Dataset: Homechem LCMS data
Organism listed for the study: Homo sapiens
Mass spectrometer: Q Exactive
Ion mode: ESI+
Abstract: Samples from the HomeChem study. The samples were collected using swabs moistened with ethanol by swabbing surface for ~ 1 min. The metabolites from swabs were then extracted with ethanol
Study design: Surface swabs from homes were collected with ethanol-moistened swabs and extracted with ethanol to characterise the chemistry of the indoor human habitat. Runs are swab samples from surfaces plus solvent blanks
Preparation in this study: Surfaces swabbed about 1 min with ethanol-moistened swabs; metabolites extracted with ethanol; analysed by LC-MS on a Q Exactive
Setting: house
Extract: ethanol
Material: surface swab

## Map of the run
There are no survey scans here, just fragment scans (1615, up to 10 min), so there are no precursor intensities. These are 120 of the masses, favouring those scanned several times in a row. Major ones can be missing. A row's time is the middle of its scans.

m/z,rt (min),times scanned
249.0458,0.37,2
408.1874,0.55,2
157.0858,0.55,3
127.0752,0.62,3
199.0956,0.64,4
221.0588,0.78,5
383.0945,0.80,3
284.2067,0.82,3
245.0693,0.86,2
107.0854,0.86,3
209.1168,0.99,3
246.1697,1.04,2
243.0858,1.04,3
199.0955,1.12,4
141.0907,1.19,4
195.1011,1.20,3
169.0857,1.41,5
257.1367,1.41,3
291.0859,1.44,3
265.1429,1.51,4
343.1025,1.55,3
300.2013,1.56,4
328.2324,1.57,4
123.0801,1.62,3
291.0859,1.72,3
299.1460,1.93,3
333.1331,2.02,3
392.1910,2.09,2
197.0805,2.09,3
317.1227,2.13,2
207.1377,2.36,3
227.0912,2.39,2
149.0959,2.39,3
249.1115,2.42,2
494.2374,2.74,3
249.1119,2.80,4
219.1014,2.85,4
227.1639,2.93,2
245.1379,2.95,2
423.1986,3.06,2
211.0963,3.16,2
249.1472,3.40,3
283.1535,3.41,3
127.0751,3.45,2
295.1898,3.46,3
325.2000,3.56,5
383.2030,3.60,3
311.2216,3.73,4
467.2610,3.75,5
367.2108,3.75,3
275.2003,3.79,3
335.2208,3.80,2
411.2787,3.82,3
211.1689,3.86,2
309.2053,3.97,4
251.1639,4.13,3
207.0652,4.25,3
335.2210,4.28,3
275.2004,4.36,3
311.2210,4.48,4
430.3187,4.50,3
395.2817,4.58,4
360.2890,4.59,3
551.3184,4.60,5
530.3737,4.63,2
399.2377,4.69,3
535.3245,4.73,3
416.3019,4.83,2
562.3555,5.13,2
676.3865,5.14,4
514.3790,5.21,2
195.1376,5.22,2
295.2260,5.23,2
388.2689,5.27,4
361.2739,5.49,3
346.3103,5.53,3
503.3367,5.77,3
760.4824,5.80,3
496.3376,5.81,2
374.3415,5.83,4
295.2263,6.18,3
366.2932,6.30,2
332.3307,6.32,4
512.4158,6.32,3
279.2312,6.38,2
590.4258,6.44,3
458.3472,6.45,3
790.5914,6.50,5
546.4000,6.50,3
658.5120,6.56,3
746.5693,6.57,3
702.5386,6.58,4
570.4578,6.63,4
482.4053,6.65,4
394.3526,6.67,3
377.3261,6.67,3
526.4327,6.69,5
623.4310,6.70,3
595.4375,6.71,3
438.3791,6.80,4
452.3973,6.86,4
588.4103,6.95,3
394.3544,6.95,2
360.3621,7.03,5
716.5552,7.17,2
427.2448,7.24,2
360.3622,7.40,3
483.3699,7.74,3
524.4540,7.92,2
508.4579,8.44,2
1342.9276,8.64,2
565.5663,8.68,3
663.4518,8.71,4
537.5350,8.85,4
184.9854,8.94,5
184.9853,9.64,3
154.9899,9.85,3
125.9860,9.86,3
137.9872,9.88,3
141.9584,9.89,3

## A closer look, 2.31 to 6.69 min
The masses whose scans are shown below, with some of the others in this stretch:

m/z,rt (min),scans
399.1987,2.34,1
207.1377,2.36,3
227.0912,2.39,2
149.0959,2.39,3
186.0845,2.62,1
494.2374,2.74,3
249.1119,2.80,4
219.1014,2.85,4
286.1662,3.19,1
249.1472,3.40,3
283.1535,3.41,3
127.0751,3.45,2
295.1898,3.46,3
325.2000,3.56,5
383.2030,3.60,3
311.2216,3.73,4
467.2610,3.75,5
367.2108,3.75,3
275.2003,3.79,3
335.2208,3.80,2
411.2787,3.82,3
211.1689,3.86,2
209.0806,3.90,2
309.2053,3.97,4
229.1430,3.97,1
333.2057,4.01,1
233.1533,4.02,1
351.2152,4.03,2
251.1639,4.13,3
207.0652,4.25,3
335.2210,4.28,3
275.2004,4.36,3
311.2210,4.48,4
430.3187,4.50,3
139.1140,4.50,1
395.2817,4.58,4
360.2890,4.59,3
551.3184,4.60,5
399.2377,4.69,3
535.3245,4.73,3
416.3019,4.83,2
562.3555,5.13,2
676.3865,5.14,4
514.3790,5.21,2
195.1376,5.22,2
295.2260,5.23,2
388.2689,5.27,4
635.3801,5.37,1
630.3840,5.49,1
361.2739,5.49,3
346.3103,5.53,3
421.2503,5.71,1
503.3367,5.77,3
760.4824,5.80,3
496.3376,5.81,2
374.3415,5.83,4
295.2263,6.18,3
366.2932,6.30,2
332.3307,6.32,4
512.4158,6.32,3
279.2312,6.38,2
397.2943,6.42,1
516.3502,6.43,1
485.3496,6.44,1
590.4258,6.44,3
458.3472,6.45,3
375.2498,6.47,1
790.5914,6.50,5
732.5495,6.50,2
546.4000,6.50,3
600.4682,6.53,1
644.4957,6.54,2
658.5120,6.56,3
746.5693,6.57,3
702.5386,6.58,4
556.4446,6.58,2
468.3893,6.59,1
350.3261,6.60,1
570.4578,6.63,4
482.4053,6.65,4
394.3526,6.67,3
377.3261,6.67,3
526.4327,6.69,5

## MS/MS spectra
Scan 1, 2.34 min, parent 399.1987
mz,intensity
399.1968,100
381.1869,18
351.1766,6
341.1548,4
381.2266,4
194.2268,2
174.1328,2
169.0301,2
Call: Tentative composition C18H32NaO8+.
Annotated peaks:
399.1968 = precursor
381.1869 = C18H30NaO7+ loss of H2O
351.1766 = C17H28NaO6+ loss of CH4O2

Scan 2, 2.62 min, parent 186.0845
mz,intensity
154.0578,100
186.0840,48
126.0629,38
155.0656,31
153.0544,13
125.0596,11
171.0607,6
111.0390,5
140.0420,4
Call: Tentative composition C9H13O4+. What was isolated is the M+1 isotope of that ion.

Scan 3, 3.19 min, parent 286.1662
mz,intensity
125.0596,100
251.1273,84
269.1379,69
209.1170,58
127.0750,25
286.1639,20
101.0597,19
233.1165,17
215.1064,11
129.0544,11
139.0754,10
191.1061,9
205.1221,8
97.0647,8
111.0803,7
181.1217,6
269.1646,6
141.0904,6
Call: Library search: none. No confident formula. Low-mass fragments fit 139.0754 C8H11O2+, 129.0544 C6H9O3+, 127.0750 C7H11O2+, 125.0596 C7H9O2+, 111.0803 C7H11O+, 101.0597 C5H9O2+, 97.0647 C6H9O+.

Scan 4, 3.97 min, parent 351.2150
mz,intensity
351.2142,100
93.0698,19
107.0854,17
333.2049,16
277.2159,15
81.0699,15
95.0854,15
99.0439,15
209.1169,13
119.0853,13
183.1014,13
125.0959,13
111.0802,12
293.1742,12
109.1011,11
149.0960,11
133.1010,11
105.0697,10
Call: Tentative composition C20H31O5+.
Annotated peaks:
351.2142 = precursor
333.2049 = C20H29O4+ loss of H2O
293.1742 = C17H25O4+ loss of C3H6O
277.2159 = C18H29O2+ loss of C2H2O3
209.1169 = C12H17O3+
183.1014 = C10H15O3+
149.0960 = C10H13O+
133.1010 = C10H13+
119.0853 = C9H11+
111.0802 = C7H11O+
109.1011 = C8H13+
107.0854 = C8H11+
105.0697 = C8H9+
99.0439 = C5H7O2+
95.0854 = C7H11+
93.0698 = C7H9+
81.0699 = C6H9+

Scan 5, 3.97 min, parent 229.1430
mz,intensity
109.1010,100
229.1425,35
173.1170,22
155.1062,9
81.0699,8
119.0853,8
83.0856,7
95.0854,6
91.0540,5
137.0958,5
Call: Ion formula C12H21O4+; adduct and structure open.
Annotated peaks:
229.1425 = precursor
173.1170 = C9H17O3+ loss of C3H4O
155.1062 = C9H15O2+ loss of C3H6O2
137.0958 = C9H13O+ loss of C3H8O3
119.0853 = C9H11+
109.1010 = C8H13+
95.0854 = C7H11+
91.0540 = C7H7+
83.0856 = C6H11+
81.0699 = C6H9+

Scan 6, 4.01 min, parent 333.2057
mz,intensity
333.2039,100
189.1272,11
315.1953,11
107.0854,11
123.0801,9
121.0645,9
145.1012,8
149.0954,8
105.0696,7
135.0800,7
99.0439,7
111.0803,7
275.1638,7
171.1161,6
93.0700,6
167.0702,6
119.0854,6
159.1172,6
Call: Ion formula C20H29O4+; adduct and structure open.
Annotated peaks:
333.2039 = precursor
315.1953 = C20H27O3+ loss of H2O
275.1638 = C17H23O3+ loss of C3H6O
189.1272 = C13H17O+
171.1161 = C13H15+
167.0702 = C9H11O3+
159.1172 = C12H15+
149.0954 = C10H13O+
145.1012 = C11H13+
123.0801 = C8H11O+
121.0645 = C8H9O+
119.0854 = C9H11+
111.0803 = C7H11O+
107.0854 = C8H11+
105.0696 = C8H9+
99.0439 = C5H7O2+
93.0700 = C7H9+

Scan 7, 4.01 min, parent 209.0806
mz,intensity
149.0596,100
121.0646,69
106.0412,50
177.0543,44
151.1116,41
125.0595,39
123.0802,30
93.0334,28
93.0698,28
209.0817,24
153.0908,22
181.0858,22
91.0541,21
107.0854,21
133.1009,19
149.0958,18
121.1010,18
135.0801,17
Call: Ion formula C11H13O4+; adduct and structure open.
Annotated peaks:
209.0817 = precursor
181.0858 = C10H13O3+ loss of CO
177.0543 = C10H9O3+ loss of CH4O
153.0908 = C9H13O2+ loss of C2O2
149.0596 = C9H9O2+ loss of C2H4O2
125.0595 = C7H9O2+ loss of C4H4O2
123.0802 = C8H11O+ loss of C3H2O3
121.0646 = C8H9O+ loss of C3H4O3
107.0854 = C8H11+
106.0412 = C7H6O+•
93.0698 = C7H9+
93.0334 = C6H5O+
91.0541 = C7H7+

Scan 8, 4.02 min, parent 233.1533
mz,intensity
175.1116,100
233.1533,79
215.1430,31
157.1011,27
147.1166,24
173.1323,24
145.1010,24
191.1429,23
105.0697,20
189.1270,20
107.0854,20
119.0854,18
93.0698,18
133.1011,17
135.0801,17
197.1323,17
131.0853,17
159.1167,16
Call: Ion formula C15H21O2+; adduct and structure open.
Annotated peaks:
233.1533 = precursor
215.1430 = C15H19O+ loss of H2O
197.1323 = C15H17+ loss of 2 H2O
191.1429 = C13H19O+ loss of C2H2O
189.1270 = C13H17O+ loss of C2H4O
175.1116 = C12H15O+ loss of C3H6O
173.1323 = C13H17+ loss of C2H4O2
159.1167 = C12H15+ loss of C3H6O2
157.1011 = C12H13+ loss of C3H8O2
147.1166 = C11H15+ loss of C4H6O2
145.1010 = C11H13+ loss of C4H8O2
133.1011 = C10H13+
131.0853 = C10H11+
119.0854 = C9H11+
107.0854 = C8H11+
105.0697 = C8H9+
93.0698 = C7H9+

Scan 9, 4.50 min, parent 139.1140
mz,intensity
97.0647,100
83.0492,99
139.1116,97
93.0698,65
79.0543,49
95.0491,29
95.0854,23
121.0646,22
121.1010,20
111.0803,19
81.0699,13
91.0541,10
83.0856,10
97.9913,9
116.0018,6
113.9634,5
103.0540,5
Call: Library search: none. No confident formula.

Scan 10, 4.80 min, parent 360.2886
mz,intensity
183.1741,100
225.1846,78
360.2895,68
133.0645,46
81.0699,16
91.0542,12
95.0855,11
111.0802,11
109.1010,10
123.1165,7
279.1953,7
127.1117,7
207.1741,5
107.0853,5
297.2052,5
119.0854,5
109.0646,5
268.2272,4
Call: Tentative composition C23H38NO2+.
Annotated peaks:
360.2895 = precursor
268.2272 = C16H30NO2+ loss of C7H8
225.1846 = C14H25O2+
207.1741 = C14H23O+
183.1741 = C12H23O+
133.0645 = C9H9O+
127.1117 = C8H15O+
123.1165 = C9H15+
119.0854 = C9H11+
111.0802 = C7H11O+
109.1010 = C8H13+
109.0646 = C7H9O+
107.0853 = C8H11+
95.0855 = C7H11+
91.0542 = C7H7+
81.0699 = C6H9+

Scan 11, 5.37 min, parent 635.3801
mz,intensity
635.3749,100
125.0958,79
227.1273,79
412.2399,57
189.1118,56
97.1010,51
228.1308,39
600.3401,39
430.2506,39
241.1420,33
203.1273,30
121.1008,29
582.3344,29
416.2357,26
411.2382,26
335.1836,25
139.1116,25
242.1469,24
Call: Tentative composition C31H56NO12+. What was isolated is the M+1 isotope of that ion.

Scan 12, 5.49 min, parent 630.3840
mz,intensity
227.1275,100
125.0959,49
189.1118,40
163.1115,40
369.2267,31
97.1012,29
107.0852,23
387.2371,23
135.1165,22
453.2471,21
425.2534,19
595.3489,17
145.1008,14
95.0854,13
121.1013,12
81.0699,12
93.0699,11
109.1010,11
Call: Ion C32H56NO11+, likely [M+NH4]+ of C32H52O11; structure open.
Annotated peaks:
595.3489 = C32H51O10+ loss of H2O + NH3
453.2471 = C24H37O8+
425.2534 = C23H37O7+
387.2371 = C20H35O7+
369.2267 = C20H33O6+
227.1275 = C12H19O4+
189.1118 = C9H17O4+
163.1115 = C11H15O+
145.1008 = C11H13+
135.1165 = C10H15+
109.1010 = C8H13+
107.0852 = C8H11+
97.1012 = C7H13+
95.0854 = C7H11+
93.0699 = C7H9+
81.0699 = C6H9+

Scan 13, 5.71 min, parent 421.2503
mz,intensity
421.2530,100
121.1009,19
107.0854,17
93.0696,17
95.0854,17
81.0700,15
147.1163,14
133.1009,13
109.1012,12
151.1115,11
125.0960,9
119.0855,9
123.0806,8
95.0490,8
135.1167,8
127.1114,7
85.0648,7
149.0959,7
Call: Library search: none. Formula candidates: C24H38O4P+, score 0.09. Low-mass fragments fit 151.1115 C10H15O+, 149.0959 C10H13O+, 147.1163 C11H15+, 135.1167 C10H15+, 133.1009 C10H13+, 127.1114 C8H15O+, 123.0806 C8H11O+, 119.0855 C9H11+, 109.1012 C8H13+, 107.0854 C8H11+, 95.0854 C7H11+, 95.0490 C6H7O+, 93.0696 C7H9+, 85.0648 C5H9O+, 81.0700 C6H9+.

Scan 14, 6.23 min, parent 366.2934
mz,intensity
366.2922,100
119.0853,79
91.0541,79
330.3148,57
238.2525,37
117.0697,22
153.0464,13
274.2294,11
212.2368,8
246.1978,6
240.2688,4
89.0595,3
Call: Ion C23H41ClN+, likely [M+H]+ of C23H40ClN; structure open. Likely class: Benzene and substituted derivatives.
Annotated peaks:
366.2922 = precursor
330.3148 = C23H40N+ loss of HCl
274.2294 = C16H33ClN+ loss of C7H8
246.1978 = C14H29ClN+
240.2688 = C16H34N+
238.2525 = C16H32N+
212.2368 = C14H30N+
153.0464 = C9H10Cl+
119.0853 = C9H11+
117.0697 = C9H9+
91.0541 = C7H7+

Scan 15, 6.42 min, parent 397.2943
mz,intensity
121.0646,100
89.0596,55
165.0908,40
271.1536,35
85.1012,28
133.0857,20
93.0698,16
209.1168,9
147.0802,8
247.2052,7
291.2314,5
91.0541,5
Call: Ion C23H41O5+, likely [M+H]+ of C23H40O5; structure open.
Annotated peaks:
291.2314 = C19H31O2+
271.1536 = C14H23O5+
247.2052 = C17H27O+
209.1168 = C12H17O3+
165.0908 = C10H13O2+
147.0802 = C10H11O+
121.0646 = C8H9O+
93.0698 = C7H9+
91.0541 = C7H7+
85.1012 = C6H13+
Chance of each structure for C23H40O5 [M+H]+:
CCCCCCC(C)(C)c1ccc(OCCOCCOCCOCCO)cc1: 0.25
nonoxynol 4, CCCCCCCCCc1ccc(OCCOCCOCCOCCO)cc1: 0.19
other: 0.56

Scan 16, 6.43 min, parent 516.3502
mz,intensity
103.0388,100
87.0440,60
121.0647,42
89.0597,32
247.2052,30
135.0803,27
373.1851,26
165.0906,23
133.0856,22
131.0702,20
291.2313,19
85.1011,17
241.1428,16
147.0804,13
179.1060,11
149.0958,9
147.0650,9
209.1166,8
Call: [M+NH4]+ of C27H46O8; a weak lead is CCCCCCCCCc1ccc(OCCOCCOCCOCCOCCOCC(=O)O)cc1 or something close to it.
Annotated peaks:
373.1851 = C18H29O8+
291.2313 = C19H31O2+
247.2052 = C17H27O+
241.1428 = C13H21O4+
209.1166 = C12H17O3+
179.1060 = C11H15O2+
165.0906 = C10H13O2+
149.0958 = C10H13O+
147.0804 = C10H11O+
147.0650 = C6H11O4+
131.0702 = C6H11O3+
121.0647 = C8H9O+
103.0388 = C4H7O3+
87.0440 = C4H7O2+
85.1011 = C6H13+
Chance of each structure for C27H46O8 [M+NH4]+:
CCCCCCCCCc1ccc(OCCOCCOCCOCCOCCOCC(=O)O)cc1: 0.42
CCC(C)CCC(CC)c1ccc(OCCOCCOCCOCCOCCOCC(=O)O)cc1: 0.08
other: 0.50

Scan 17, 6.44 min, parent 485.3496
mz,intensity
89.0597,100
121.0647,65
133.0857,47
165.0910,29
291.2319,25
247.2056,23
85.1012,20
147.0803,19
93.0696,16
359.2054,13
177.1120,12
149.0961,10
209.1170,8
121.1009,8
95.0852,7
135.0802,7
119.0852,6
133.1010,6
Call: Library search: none. No confident formula. Low-mass fragments fit 165.0910 C10H13O2+, 149.0961 C10H13O+, 133.1010 C10H13+, 133.0857 C6H13O3+, 121.0647 C8H9O+, 119.0852 C9H11+, 95.0852 C7H11+, 93.0696 C7H9+, 89.0597 C4H9O2+, 85.1012 C6H13+. Commonly read as 133.0857 (polyethylene glycol unit), 89.0597 (polyethylene glycol unit), though other structures fit.

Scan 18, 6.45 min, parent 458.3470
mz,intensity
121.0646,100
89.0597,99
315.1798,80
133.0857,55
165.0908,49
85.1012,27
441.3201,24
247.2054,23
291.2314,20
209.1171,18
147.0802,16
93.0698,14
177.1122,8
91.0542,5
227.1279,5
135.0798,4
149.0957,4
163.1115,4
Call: Ion C25H48NO6+, likely [M+NH4]+ of C25H44O6; structure open.
Annotated peaks:
441.3201 = C25H45O6+ loss of NH3
315.1798 = C16H27O6+
247.2054 = C17H27O+
227.1279 = C12H19O4+
209.1171 = C12H17O3+
165.0908 = C10H13O2+
163.1115 = C11H15O+
149.0957 = C10H13O+
147.0802 = C10H11O+
121.0646 = C8H9O+
93.0698 = C7H9+
91.0542 = C7H7+
85.1012 = C6H13+
Chance of each structure for C25H44O6 [M+NH4]+:
CCCCCCC(C)(C)c1ccc(OCCOCCOCCOCCOCCO)cc1: 0.28
CCCCCCCCCc1ccc(OCCOCCOCCOCCOCCO)cc1: 0.14
other: 0.58

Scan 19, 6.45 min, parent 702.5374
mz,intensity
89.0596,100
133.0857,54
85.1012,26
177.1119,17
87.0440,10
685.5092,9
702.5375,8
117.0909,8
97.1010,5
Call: Ion C35H76NO12+, likely [M+NH4]+ of C35H72O12; structure open.
Annotated peaks:
702.5375 = precursor
685.5092 = C35H73O12+ loss of NH3
177.1119 = C8H17O4+
133.0857 = C6H13O3+
117.0909 = C6H13O2+
97.1010 = C7H13+
89.0596 = C4H9O2+
87.0440 = C4H7O2+
85.1012 = C6H13+
Chance of each structure for C35H72O12 [M+NH4]+:
CCCCCCCCCCCCCOCCOCCOCCOCCOCCOCCOCCOCCOCCOCCOCCO: 0.47
CC(C)CCCCCCCCCCOCCOCCOCCOCCOCCOCCOCCOCCOCCOCCOCCO: 0.04
other: 0.49

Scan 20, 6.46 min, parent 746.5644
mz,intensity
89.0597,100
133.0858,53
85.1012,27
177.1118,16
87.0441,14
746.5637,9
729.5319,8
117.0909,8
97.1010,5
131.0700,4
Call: [M+NH4]+ of C37H76O13; a weak lead is CCCCCCCCCCCCCOCCOCCOCCOCCOCCOCCOCCOCCOCCOCCOCCOCCO or something close to it.
Annotated peaks:
746.5637 = precursor
177.1118 = C8H17O4+
133.0858 = C6H13O3+
131.0700 = C6H11O3+
117.0909 = C6H13O2+
97.1010 = C7H13+
89.0597 = C4H9O2+
87.0441 = C4H7O2+
85.1012 = C6H13+
Chance of each structure for C37H76O13 [M+NH4]+:
CCCCCCCCCCCCCOCCOCCOCCOCCOCCOCCOCCOCCOCCOCCOCCOCCO: 0.37
CC(C)CCCCCCCCCCOCCOCCOCCOCCOCCOCCOCCOCCOCCOCCOCCOCCO: 0.04
other: 0.59

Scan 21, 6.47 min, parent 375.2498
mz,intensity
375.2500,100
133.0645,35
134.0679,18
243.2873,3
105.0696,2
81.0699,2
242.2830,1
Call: Ion C21H36NaO4+, likely [M+Na]+ of C21H36O4; structure open. Another ion of the same compound would help confirm this.
Annotated peaks:
375.2500 = precursor
133.0645 = C9H9O+
105.0696 = C8H9+
81.0699 = C6H9+

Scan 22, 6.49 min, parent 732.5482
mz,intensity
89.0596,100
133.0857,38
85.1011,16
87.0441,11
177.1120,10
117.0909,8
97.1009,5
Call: [M+NH4]+ of C36H74O13; a weak lead is CCCCCCCCCCCCOCCOCCOCCOCCOCCOCCOCCOCCOCCOCCOCCOCCO or something close to it.
Annotated peaks:
177.1120 = C8H17O4+
133.0857 = C6H13O3+
117.0909 = C6H13O2+
97.1009 = C7H13+
89.0596 = C4H9O2+
87.0441 = C4H7O2+
85.1011 = C6H13+

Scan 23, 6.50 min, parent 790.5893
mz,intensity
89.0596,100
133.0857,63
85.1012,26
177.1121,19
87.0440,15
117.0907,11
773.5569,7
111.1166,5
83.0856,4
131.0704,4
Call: Ion C39H84NO14+, likely [M+NH4]+ of C39H80O14; structure open.
Annotated peaks:
177.1121 = C8H17O4+
133.0857 = C6H13O3+
131.0704 = C6H11O3+
117.0907 = C6H13O2+
111.1166 = C8H15+
89.0596 = C4H9O2+
87.0440 = C4H7O2+
85.1012 = C6H13+
83.0856 = C6H11+
Chance of each structure for C39H80O14 [M+NH4]+:
CCCCCCCCCCCCCOCCOCCOCCOCCOCCOCCOCCOCCOCCOCCOCCOCCOCCO: 0.45
CC(C)CCCCCCCCCCOCCOCCOCCOCCOCCOCCOCCOCCOCCOCCOCCOCCOCCO: 0.05
other: 0.50

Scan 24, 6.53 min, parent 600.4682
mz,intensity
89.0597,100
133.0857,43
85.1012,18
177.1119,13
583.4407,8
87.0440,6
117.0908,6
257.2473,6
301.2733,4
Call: [M+NH4]+ of C30H62O10; a weak lead is CCCCCCCCCCOCC(C)OCC(C)OCCOCCOCCOCCOCCOCCOCCO or something close to it.
Annotated peaks:
583.4407 = C30H63O10+ loss of NH3
301.2733 = C18H37O3+
257.2473 = C16H33O2+
177.1119 = C8H17O4+
133.0857 = C6H13O3+
117.0908 = C6H13O2+
89.0597 = C4H9O2+
87.0440 = C4H7O2+
85.1012 = C6H13+

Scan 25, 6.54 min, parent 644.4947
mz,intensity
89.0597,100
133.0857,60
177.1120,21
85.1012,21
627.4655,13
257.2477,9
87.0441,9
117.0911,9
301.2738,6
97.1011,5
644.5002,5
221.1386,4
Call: [M+NH4]+ of C32H66O11; a weak lead is CCCCCCCCCCCCOCCOCCOCCOCCOCCOCCOCCOCCOCCOCCO or something close to it.
Annotated peaks:
644.5002 = precursor
627.4655 = C32H67O11+ loss of NH3
301.2738 = C18H37O3+
257.2477 = C16H33O2+
221.1386 = C10H21O5+
177.1120 = C8H17O4+
133.0857 = C6H13O3+
117.0911 = C6H13O2+
97.1011 = C7H13+
89.0597 = C4H9O2+
87.0441 = C4H7O2+
85.1012 = C6H13+

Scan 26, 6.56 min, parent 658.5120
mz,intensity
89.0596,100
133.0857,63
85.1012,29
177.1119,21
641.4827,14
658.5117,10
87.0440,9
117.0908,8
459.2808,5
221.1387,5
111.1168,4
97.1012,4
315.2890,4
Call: [M+NH4]+ of C33H68O11; a weak lead is C13-Alcohol-10-ethoxylate, CCCCCCCCCCCCCOCCOCCOCCOCCOCCOCCOCCOCCOCCOCCO or something close to it.
Annotated peaks:
658.5117 = precursor
641.4827 = C33H69O11+ loss of NH3
459.2808 = C20H43O11+
315.2890 = C19H39O3+
221.1387 = C10H21O5+
177.1119 = C8H17O4+
133.0857 = C6H13O3+
117.0908 = C6H13O2+
111.1168 = C8H15+
97.1012 = C7H13+
89.0596 = C4H9O2+
87.0440 = C4H7O2+
85.1012 = C6H13+
Chance of each structure for C33H68O11 [M+NH4]+:
C13-Alcohol-10-ethoxylate, CCCCCCCCCCCCCOCCOCCOCCOCCOCCOCCOCCOCCOCCOCCO: 0.41
CC(C)CCCCCCCCCCOCCOCCOCCOCCOCCOCCOCCOCCOCCOCCO: 0.05
other: 0.54

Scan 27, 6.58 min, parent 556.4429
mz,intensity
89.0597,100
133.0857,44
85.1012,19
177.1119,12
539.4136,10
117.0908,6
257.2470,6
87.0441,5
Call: [M+NH4]+ of C28H58O9; a weak lead is Octaethylene glycol monododecyl ether, CCCCCCCCCCCCOCCOCCOCCOCCOCCOCCOCCOCCO or something close to it.
Annotated peaks:
539.4136 = C28H59O9+ loss of NH3
257.2470 = C16H33O2+
177.1119 = C8H17O4+
133.0857 = C6H13O3+
117.0908 = C6H13O2+
89.0597 = C4H9O2+
87.0441 = C4H7O2+
85.1012 = C6H13+

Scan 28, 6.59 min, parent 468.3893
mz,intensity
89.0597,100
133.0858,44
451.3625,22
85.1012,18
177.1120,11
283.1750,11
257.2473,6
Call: Ion C24H54NO7+, likely [M+NH4]+ of C24H50O7; structure open.
Annotated peaks:
451.3625 = C24H51O7+ loss of NH3
283.1750 = C12H27O7+
257.2473 = C16H33O2+
85.1012 = C6H13+
Chance of each structure for C24H50O7 [M+NH4]+:
Hexaethylene glycol monododecyl ether, CCCCCCCCCCCCOCCOCCOCCOCCOCCOCCO: 0.38
CCCCCCCCCCC(C)OCCOCCOCCOCCOCCOCCO (in silico): 0.05
other: 0.57

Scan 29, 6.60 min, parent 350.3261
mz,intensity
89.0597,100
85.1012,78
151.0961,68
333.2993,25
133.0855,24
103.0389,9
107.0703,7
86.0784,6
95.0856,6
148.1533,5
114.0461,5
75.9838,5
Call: [M+NH4]+ of C19H40O4; a weak lead is 2-[2-(2-tridecoxyethoxy)ethoxy]ethanol, CCCCCCCCCCCCCOCCOCCOCCO or something close to it. Likely class: Organooxygen compounds.
Annotated peaks:
333.2993 = C19H41O4+ loss of NH3
151.0961 = C6H15O4+
107.0703 = C4H11O3+
103.0389 = C4H7O3+
95.0856 = C7H11+
85.1012 = C6H13+

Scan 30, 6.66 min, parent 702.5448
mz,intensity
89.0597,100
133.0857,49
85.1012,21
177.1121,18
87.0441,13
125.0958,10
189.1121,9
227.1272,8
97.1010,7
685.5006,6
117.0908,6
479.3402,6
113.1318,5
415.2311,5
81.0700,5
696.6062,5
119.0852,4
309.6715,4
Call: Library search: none. No confident formula. Low-mass fragments fit 133.0857 C6H13O3+, 117.0908 C6H13O2+, 113.1318 C8H17+, 97.1010 C7H13+, 89.0597 C4H9O2+, 87.0441 C4H7O2+, 85.1012 C6H13+. Commonly read as 133.0857 (polyethylene glycol unit), 89.0597 (polyethylene glycol unit), though other structures fit.

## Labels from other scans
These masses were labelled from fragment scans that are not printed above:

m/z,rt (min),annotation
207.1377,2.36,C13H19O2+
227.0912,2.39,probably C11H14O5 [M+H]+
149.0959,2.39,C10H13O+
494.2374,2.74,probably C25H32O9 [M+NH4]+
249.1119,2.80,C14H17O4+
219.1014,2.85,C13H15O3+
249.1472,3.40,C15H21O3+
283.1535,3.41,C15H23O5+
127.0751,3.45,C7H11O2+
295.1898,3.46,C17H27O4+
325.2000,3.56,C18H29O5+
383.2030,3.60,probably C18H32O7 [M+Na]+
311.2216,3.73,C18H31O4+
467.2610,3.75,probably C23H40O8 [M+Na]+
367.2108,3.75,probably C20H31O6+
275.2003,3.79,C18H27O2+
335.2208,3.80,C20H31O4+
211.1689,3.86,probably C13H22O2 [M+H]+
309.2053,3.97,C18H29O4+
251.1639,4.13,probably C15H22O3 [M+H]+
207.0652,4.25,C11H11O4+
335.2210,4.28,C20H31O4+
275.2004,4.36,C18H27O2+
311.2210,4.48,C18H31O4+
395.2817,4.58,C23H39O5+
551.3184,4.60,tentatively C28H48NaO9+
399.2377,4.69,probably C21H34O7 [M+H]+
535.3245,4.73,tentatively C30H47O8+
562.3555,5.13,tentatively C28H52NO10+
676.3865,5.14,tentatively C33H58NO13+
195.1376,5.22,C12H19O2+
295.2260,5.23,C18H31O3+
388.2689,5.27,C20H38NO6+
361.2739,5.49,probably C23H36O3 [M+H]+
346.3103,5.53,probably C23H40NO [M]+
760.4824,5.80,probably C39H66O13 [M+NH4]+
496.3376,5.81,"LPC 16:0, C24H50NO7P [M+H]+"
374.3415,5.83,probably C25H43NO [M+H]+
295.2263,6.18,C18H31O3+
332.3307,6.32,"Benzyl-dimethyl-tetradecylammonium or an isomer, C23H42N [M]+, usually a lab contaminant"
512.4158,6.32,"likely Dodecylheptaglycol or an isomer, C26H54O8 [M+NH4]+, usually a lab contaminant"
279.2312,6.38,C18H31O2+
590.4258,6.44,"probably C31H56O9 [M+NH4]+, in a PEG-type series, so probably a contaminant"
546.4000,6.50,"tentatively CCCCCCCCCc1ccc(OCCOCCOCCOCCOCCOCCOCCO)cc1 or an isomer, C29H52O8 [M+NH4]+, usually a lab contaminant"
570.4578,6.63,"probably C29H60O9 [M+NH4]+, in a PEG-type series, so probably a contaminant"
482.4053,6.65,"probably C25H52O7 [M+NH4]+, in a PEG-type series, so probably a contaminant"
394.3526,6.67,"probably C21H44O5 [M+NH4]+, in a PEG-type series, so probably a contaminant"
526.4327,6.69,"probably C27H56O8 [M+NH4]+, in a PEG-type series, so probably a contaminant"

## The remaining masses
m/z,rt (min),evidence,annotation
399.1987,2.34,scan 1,tentatively C18H32NaO8+
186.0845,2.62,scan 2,perhaps an isotope peak of C9H13O4+
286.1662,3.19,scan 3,no label
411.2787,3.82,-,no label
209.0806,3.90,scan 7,C11H13O4+
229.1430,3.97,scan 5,C12H21O4+
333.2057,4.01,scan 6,C20H29O4+
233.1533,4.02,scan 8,C15H21O2+
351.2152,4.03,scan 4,tentatively C20H31O5+
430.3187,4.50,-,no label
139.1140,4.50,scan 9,no label
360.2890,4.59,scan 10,tentatively C23H38NO2+
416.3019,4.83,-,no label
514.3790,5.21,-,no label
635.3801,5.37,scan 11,perhaps an isotope peak of C31H56NO12+
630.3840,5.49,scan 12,probably C32H52O11 [M+NH4]+
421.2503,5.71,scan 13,no label
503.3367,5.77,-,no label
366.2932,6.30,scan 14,probably C23H40ClN [M+H]+
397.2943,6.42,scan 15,probably C23H40O5 [M+H]+
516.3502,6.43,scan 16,"tentatively CCCCCCCCCc1ccc(OCCOCCOCCOCCOCCOCC(=O)O)cc1 or an isomer, C27H46O8 [M+NH4]+, usually a lab contaminant"
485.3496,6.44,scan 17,no label
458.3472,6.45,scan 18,"probably C25H44O6 [M+NH4]+, in a PEG-type series, so probably a contaminant"
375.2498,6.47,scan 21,probably C21H36O4 [M+Na]+
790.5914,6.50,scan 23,probably C39H80O14 [M+NH4]+
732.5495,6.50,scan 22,"tentatively CCCCCCCCCCCCOCCOCCOCCOCCOCCOCCOCCOCCOCCOCCOCCOCCO or an isomer, C36H74O13 [M+NH4]+, usually a lab contaminant"
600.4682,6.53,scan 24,"tentatively CCCCCCCCCCOCC(C)OCC(C)OCCOCCOCCOCCOCCOCCOCCO or an isomer, C30H62O10 [M+NH4]+, usually a lab contaminant"
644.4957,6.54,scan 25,"tentatively CCCCCCCCCCCCOCCOCCOCCOCCOCCOCCOCCOCCOCCOCCO or an isomer, C32H66O11 [M+NH4]+, usually a lab contaminant"
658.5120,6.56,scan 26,"tentatively C13-Alcohol-10-ethoxylate or an isomer, C33H68O11 [M+NH4]+, usually a lab contaminant"
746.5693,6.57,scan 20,"tentatively CCCCCCCCCCCCCOCCOCCOCCOCCOCCOCCOCCOCCOCCOCCOCCOCCO or an isomer, C37H76O13 [M+NH4]+, usually a lab contaminant"
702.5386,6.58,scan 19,probably C35H72O12 [M+NH4]+
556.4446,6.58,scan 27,"tentatively Octaethylene glycol monododecyl ether or an isomer, C28H58O9 [M+NH4]+, usually a lab contaminant"
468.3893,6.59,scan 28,probably C24H50O7 [M+NH4]+
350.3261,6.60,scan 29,"tentatively 2-[2-(2-tridecoxyethoxy)ethoxy]ethanol or an isomer, C19H40O4 [M+NH4]+, usually a lab contaminant"
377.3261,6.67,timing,"probably [M+H]+ of the molecule that gives 394.3526 (C21H44O5), in a PEG-type series, so probably a contaminant"

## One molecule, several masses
- At 6.67 min, 2 masses probably come from one molecule, C21H44O5, in a PEG-type series, so probably a contaminant: 394.3526 [M+NH4]+ and 377.3261 [M+H]+.